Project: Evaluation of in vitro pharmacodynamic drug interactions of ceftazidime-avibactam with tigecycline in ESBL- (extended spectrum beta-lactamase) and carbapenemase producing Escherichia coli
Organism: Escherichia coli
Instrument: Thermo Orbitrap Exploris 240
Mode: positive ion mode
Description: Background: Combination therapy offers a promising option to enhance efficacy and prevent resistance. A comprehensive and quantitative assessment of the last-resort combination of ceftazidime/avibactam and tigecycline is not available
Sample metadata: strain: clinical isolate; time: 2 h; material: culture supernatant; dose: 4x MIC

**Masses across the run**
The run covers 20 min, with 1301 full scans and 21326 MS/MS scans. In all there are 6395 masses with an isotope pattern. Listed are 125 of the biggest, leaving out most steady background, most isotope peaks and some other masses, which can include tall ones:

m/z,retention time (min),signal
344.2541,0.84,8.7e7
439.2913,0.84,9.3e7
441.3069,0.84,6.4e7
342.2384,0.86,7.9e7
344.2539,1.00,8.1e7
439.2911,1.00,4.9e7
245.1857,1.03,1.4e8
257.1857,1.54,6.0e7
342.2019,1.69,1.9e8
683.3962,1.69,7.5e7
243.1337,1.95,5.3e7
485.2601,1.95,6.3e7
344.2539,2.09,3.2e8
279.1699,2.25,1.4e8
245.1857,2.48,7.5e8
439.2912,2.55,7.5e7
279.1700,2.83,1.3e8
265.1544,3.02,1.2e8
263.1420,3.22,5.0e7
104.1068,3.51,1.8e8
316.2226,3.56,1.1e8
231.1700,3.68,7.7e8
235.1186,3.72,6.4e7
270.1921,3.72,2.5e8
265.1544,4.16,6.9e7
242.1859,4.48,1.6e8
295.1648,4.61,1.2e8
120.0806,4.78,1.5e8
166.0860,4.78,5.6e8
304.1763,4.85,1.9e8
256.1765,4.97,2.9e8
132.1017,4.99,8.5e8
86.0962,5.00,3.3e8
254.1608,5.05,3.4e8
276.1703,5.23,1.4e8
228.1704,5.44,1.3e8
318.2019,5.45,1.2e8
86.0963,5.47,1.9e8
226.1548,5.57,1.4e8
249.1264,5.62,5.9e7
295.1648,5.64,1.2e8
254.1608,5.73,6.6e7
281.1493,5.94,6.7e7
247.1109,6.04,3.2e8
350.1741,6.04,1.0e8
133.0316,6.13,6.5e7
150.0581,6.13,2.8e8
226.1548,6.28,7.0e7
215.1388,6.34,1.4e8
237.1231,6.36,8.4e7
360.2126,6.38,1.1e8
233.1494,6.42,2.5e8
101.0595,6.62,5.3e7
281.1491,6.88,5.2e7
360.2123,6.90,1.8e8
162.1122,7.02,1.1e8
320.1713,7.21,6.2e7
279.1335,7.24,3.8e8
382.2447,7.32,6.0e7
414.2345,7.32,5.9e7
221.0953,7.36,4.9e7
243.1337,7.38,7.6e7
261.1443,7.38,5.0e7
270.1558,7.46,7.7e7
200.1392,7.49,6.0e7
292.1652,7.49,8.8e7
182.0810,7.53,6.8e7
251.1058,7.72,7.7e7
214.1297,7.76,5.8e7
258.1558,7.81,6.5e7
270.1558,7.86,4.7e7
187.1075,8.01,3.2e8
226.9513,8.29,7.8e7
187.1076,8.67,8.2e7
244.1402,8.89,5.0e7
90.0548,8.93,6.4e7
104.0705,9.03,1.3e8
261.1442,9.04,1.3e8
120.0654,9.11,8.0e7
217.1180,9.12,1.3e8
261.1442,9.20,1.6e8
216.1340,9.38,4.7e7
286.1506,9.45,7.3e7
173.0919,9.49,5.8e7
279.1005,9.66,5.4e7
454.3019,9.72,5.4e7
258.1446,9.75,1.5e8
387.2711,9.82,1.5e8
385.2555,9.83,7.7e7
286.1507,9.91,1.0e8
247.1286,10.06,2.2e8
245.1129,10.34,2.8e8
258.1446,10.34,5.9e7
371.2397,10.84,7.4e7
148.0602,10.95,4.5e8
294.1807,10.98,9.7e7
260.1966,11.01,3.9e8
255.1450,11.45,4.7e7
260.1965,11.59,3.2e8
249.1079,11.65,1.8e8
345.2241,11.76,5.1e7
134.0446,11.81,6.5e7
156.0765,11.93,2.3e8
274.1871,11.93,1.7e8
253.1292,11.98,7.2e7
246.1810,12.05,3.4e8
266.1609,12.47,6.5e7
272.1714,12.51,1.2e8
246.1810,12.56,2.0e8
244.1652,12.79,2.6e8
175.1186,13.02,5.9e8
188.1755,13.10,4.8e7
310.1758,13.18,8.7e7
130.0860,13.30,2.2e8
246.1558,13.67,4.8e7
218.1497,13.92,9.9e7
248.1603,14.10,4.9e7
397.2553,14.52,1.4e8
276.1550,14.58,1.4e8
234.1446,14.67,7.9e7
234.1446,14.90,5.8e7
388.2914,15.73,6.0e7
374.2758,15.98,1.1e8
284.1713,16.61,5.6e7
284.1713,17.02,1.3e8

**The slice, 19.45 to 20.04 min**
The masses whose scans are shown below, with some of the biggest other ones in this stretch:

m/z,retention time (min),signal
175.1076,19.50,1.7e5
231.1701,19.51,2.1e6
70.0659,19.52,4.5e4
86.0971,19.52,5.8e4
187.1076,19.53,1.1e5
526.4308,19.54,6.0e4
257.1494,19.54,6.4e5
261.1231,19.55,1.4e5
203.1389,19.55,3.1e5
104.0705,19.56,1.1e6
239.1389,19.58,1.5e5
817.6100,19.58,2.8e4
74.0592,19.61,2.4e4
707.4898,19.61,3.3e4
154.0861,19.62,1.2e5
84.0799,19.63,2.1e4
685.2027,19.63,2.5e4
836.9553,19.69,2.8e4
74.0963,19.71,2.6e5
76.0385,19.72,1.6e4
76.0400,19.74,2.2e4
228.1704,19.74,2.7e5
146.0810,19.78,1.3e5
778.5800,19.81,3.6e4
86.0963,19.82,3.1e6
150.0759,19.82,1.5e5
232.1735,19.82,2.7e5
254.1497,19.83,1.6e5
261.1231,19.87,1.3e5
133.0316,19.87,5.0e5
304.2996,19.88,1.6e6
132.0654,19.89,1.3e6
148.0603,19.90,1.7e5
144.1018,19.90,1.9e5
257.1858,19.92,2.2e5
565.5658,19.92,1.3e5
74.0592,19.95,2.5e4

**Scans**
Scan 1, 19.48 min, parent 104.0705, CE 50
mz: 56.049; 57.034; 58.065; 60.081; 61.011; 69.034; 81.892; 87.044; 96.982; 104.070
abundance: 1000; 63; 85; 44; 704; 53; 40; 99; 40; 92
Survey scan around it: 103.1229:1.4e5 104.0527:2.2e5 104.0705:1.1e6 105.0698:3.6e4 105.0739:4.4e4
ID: Ion C4H10NO2+, likely [M+H]+ of C4H9NO2; structure open. Confidence 0.86.
Peak assignments: 56.049 C3H6N+ | 57.034 C3H5O+ | 58.065 C3H8N+ | 60.081 C3H10N+ | 69.034 C4H5O+ | 87.044 C4H7O2+ | 104.070 C4H10NO2+ (precursor)
Structure candidates for C4H9NO2 [M+H]+, most likely first: (3-aminooxetan-3-yl)methanol, NC1(CO)COC1 (0.11) | something else (0.89)

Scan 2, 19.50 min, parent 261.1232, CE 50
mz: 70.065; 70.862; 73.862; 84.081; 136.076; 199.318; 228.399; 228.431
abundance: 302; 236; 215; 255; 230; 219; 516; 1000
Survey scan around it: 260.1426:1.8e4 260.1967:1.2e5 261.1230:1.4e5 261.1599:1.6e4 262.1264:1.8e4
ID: Ion formula C14H17N2O3+; adduct and structure open. Much of the strong signal is not assigned to this ion.

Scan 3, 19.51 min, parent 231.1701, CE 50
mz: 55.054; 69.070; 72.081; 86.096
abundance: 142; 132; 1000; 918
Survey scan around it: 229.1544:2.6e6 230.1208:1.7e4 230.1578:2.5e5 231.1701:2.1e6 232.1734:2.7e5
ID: Tentatively ValylIsoleucine, CCC(C)C(NC(=O)C(N)C(C)C)C(=O)O or a related isomer (C11H22N2O3, [M+H]+). Confidence 0.55. Likely class: Carboxylic acids and derivatives.
Peak assignments: 55.054 C4H7+ | 69.070 C5H9+ | 72.081 C4H10N+ | 86.096 C5H12N+

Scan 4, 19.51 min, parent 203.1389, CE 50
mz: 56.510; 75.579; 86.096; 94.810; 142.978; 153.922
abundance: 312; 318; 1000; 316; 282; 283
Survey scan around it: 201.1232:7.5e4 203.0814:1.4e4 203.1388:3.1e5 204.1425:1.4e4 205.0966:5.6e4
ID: Ion formula C9H19N2O3+; adduct and structure open. Much of the strong signal is not assigned to this ion.

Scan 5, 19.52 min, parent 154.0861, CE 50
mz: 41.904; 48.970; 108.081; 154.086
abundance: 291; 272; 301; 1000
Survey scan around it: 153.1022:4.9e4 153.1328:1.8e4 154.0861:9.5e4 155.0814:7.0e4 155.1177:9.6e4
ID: Ion C8H12NO2+, likely [M+H]+ of C8H11NO2; structure open.

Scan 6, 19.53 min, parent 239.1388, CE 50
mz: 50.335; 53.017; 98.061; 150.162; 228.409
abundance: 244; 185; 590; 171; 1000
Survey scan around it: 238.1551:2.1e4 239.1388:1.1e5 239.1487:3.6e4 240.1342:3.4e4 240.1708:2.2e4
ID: Best ion formula, uncertain: C12H19N2O3+. Much of the strong signal is not assigned to this ion.

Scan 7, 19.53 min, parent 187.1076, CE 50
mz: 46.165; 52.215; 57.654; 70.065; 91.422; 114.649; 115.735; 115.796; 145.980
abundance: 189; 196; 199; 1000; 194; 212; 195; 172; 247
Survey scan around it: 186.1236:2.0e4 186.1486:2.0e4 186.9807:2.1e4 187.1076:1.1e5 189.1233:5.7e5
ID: Ion formula C8H15N2O3+; adduct and structure open. This scan alone may not settle the call. Much of the strong signal is not assigned to this ion.

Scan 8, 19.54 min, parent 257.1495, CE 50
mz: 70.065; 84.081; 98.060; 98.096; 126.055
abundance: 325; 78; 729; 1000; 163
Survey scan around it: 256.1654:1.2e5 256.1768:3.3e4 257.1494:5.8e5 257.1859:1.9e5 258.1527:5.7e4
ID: Ion C12H21N2O4+, likely [M+H]+ of C12H20N2O4; structure open. Confidence 0.89. Likely class: Carboxylic acids and derivatives.
Peak assignments: 70.065 C4H8N+ | 84.081 C5H10N+ | 98.060 C5H8NO+ | 98.096 C6H12N+ | 126.055 C6H8NO2+

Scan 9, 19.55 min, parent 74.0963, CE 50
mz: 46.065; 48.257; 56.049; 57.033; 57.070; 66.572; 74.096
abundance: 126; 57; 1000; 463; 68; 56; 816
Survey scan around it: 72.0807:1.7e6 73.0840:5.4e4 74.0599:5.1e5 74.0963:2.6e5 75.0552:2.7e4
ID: Ion C4H12N+, likely [M+H]+ of C4H11N; structure open. The spectrum may be mixed.

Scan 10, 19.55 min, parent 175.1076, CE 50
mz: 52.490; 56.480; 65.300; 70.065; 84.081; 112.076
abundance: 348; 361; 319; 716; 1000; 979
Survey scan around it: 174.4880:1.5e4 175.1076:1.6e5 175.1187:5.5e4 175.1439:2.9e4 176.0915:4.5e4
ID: Ion formula C7H15N2O3+; adduct and structure open. Confidence 0.99. Likely class: Carboxylic acids and derivatives.
Peak assignments: 70.065 C4H8N+ | 84.081 C5H10N+ | 112.076 C6H10NO+
Structure candidates for C7H14N2O3 [M+H]+, most likely first: N-epsilon-Formyl-L-lysine, NC(CCCCNC=O)C(=O)O (0.20) | something else (0.80)

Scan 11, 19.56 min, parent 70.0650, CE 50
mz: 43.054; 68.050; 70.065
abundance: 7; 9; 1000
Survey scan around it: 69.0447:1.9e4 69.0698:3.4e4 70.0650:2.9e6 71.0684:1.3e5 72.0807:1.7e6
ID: Ion formula C4H8N+; adduct and structure open.

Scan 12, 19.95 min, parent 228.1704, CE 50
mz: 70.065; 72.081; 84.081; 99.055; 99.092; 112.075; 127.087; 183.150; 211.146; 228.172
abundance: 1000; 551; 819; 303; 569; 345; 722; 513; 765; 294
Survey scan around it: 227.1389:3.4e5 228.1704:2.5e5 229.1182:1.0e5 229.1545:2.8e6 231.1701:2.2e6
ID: Ion formula C11H22N3O2+; adduct and structure open. Confidence 0.97.
Peak assignments: 70.065 C4H8N+ | 72.081 C4H10N+ | 84.081 C5H10N+ | 99.055 C4H7N2O+ | 99.092 C5H11N2+ | 112.075 C6H10NO+ | 127.087 C6H11N2O+ | 228.172 C11H22N3O2+ (precursor)

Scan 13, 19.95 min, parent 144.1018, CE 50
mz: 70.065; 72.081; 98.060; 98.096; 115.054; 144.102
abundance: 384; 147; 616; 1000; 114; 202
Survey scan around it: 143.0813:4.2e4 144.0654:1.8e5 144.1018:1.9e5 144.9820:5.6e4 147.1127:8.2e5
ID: Ion formula C7H14NO2+; adduct and structure open. Confidence 1.00. Likely class: Carboxylic acids and derivatives.
Peak assignments: 70.065 C4H8N+ | 72.081 C4H10N+ | 98.060 C5H8NO+ | 98.096 C6H12N+ | 144.102 C7H14NO2+ (precursor)

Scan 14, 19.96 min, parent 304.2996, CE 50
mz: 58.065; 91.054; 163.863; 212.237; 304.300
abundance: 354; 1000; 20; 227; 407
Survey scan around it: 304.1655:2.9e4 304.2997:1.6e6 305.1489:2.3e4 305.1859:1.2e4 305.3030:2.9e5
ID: Ion formula C21H38N+; adduct and structure open. Confidence 1.00. Likely class: Benzene and substituted derivatives.
Peak assignments: 58.065 C3H8N+ | 91.054 C7H7+ | 212.237 C14H30N+ | 304.300 C21H38N+ (precursor)

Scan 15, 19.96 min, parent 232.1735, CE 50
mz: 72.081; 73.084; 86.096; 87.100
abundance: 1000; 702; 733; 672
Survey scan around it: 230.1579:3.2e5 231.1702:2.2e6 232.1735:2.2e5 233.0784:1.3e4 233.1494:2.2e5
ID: Tentatively ValylIsoleucine, CCC(C)C(NC(=O)C(N)C(C)C)C(=O)O or a related isomer (C11H22N2O3, [M+H]+). Confidence 0.51. Likely class: Carboxylic acids and derivatives. The selected precursor is its M+1 isotope peak.

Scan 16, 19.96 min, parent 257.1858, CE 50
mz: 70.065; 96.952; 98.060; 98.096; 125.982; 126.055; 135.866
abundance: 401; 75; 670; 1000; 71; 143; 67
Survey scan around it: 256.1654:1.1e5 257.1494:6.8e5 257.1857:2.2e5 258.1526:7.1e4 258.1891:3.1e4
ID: Best ion formula, uncertain: C13H25N2O3+. Confidence 0.83. The spectrum may be mixed.
Peak assignments: 70.065 C4H8N+ | 98.060 C5H8NO+ | 98.096 C6H12N+ | 126.055 C6H8NO2+

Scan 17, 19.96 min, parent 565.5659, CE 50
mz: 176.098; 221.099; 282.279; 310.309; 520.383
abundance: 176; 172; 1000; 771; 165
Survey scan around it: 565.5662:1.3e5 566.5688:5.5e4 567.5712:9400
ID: Ion formula C36H73N2O2+; adduct and structure open.

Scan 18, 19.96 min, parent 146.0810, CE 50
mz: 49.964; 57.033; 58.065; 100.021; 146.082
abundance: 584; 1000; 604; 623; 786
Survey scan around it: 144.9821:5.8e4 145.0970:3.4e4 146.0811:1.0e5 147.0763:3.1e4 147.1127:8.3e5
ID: Ion formula C6H12NO3+; adduct and structure open. Confidence 0.95.
Peak assignments: 57.033 C3H5O+ | 58.065 C3H8N+ | 146.082 C6H12NO3+ (precursor)

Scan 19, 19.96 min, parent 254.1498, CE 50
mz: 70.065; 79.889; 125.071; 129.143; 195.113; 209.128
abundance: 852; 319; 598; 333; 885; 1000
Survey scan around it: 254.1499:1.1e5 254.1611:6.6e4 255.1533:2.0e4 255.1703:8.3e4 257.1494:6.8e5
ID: Best ion formula, uncertain: C12H20N3O3+. Confidence 0.70.
Peak assignments: 70.065 C4H8N+ | 125.071 C6H9N2O+ | 195.113 C10H15N2O2+ | 209.128 C11H17N2O2+

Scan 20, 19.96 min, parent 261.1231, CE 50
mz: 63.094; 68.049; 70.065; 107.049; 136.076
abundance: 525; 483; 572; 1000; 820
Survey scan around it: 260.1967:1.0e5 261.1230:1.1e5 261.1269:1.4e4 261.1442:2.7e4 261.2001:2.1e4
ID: Likely cyclo(tyrosyl-prolyl), O=C1NC(Cc2ccc(O)cc2)C(=O)N2CCCC12 or a close isomer (C14H16N2O3, [M+H]+). Confidence 0.84.
Peak assignments: 68.049 C4H6N+ | 70.065 C4H8N+ | 107.049 C7H7O+ | 136.076 C8H10NO+
Structure candidates for C14H16N2O3 [M+H]+, most likely first: cyclo(tyrosyl-prolyl), O=C1NC(Cc2ccc(O)cc2)C(=O)N2CCCC12 (0.49) | something else (0.51)

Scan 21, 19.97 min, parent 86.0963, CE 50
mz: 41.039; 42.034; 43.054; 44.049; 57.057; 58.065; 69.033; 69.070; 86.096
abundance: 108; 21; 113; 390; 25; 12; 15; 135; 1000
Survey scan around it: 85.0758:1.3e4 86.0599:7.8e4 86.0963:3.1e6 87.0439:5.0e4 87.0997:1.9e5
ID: Ion formula C5H12N+; adduct and structure open. May be an in-source fragment. Confidence 1.00.
Peak assignments: 41.039 C3H5+ | 42.034 C2H4N+ | 43.054 C3H7+ | 44.049 C2H6N+ | 69.070 C5H9+ | 86.096 C5H12N+ (precursor)

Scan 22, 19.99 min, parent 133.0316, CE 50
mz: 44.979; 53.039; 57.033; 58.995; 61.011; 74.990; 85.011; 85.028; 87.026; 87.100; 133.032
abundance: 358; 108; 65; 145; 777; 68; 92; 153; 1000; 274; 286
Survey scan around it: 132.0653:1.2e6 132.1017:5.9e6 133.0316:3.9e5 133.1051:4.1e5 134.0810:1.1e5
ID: Ion C5H9O2S+, likely [M+H]+ of C5H8O2S; structure open. Confidence 0.73. The spectrum may be mixed.
Peak assignments: 44.979 CHS+ | 53.039 C4H5+ | 57.033 C3H5O+ | 58.995 C2H3S+ | 61.011 C2H5S+ | 74.990 C2H3OS+ | 85.011 C4H5S+ | 85.028 C4H5O2+ | 87.026 C4H7S+ | 133.032 C5H9O2S+ (precursor)
Structure candidates for C5H8O2S [M+H]+, most likely first: 3-methylsulfanyloxolan-2-one, CSC1CCOC1=O (0.19) | something else (0.81)

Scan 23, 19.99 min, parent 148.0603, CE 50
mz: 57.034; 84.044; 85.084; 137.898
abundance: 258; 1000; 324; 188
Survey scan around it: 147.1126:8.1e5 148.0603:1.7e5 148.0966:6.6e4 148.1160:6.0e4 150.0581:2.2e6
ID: Ion C5H10NO4+, likely [M+H]+ of C5H9NO4; structure open. Confidence 0.83. The spectrum may be mixed.
Peak assignments: 57.034 C3H5O+ | 84.044 C4H6NO+
Structure candidates for C5H9NO4 [M+H]+, most likely first: glutamic acid, NC(CCC(=O)O)C(=O)O (0.37) | 4-Hydroxyglutamate semialdehyde, NC(CC(O)C=O)C(=O)O (0.06) | 4-formamido-2-hydroxybutanoic acid, O=CNCCC(O)C(=O)O (0.05) | something else (0.52)

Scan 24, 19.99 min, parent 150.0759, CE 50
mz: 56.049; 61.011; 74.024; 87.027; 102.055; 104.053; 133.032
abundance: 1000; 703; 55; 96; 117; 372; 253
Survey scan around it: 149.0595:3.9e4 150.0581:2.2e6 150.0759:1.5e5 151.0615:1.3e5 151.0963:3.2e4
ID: Ion C5H12NO4+, likely [M+H]+ of C5H11NO4; structure open. Much of the strong signal is not assigned to this ion. The spectrum may be mixed.

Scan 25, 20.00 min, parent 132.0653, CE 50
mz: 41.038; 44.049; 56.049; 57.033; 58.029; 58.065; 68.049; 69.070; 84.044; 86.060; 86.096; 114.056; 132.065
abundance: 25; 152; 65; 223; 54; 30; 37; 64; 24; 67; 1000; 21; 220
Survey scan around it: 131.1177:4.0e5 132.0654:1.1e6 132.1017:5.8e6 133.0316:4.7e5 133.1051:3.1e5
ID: Ion formula C5H10NO3+; adduct and structure open. Much of the strong signal is not assigned to this ion. The spectrum may be mixed.

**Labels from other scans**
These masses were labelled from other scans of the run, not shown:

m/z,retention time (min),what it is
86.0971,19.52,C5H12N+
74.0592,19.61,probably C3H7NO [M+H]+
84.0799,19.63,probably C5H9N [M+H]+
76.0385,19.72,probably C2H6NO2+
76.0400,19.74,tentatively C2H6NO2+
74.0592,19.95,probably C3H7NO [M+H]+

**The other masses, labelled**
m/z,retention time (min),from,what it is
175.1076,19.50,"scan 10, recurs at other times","C7H15N2O3+ (perhaps background, or a peak's tail)"
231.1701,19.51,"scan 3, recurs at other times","tentatively ValylIsoleucine or an isomer, C11H22N2O3 [M+H]+ (perhaps background, or a peak's tail)"
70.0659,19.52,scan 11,probably C4H8N+
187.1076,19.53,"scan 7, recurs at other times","probably C8H15N2O3+ (the spectrum may be mixed) (perhaps background, or a peak's tail)"
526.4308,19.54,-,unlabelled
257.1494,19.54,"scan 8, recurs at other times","probably C12H20N2O4 [M+H]+ (perhaps background, or a peak's tail)"
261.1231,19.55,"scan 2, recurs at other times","probably C14H17N2O3+ (the spectrum may be mixed) (perhaps background, or a peak's tail)"
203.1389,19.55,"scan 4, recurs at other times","probably C9H19N2O3+ (the spectrum may be mixed) (perhaps background, or a peak's tail)"
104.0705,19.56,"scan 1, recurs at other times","probably C4H9NO2 [M+H]+ (perhaps background, or a peak's tail)"
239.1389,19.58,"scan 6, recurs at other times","tentatively C12H19N2O3+ (the spectrum may be mixed) (perhaps background, or a peak's tail)"
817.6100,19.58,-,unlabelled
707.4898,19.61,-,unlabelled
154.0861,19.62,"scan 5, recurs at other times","probably C8H11NO2 [M+H]+ (perhaps background, or a peak's tail)"
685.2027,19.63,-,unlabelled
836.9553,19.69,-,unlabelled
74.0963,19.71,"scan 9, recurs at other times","probably C4H11N [M+H]+ (the spectrum may be mixed) (perhaps background, or a peak's tail)"
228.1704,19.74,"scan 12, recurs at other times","C11H22N3O2+ (perhaps background, or a peak's tail)"
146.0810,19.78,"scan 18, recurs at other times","C6H12NO3+ (perhaps background, or a peak's tail)"
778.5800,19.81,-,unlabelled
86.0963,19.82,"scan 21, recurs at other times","C5H12N+ (perhaps background, or a peak's tail)"
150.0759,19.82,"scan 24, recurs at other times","probably C5H11NO4 [M+H]+ (the spectrum may be mixed) (perhaps background, or a peak's tail)"
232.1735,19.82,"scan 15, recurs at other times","perhaps an isotope peak of C11H23N2O3+ (perhaps background, or a peak's tail)"
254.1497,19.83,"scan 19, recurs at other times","tentatively C12H20N3O3+ (perhaps background, or a peak's tail)"
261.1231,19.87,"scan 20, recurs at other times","likely cyclo(tyrosyl-prolyl) or an isomer, C14H16N2O3 [M+H]+ (perhaps background, or a peak's tail)"
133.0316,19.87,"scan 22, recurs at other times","probably C5H8O2S [M+H]+ (the spectrum may be mixed) (perhaps background, or a peak's tail)"
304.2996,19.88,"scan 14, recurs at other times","C21H38N+ (perhaps background, or a peak's tail)"
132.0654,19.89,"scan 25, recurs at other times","probably C5H10NO3+ (the spectrum may be mixed) (perhaps background, or a peak's tail)"
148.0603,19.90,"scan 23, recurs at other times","probably C5H9NO4 [M+H]+ (the spectrum may be mixed) (perhaps background, or a peak's tail)"
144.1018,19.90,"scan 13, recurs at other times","C7H14NO2+ (perhaps background, or a peak's tail)"
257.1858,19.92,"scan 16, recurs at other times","tentatively C13H25N2O3+ (the spectrum may be mixed) (perhaps background, or a peak's tail)"
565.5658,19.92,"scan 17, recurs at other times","probably C36H73N2O2+ (perhaps background, or a peak's tail)"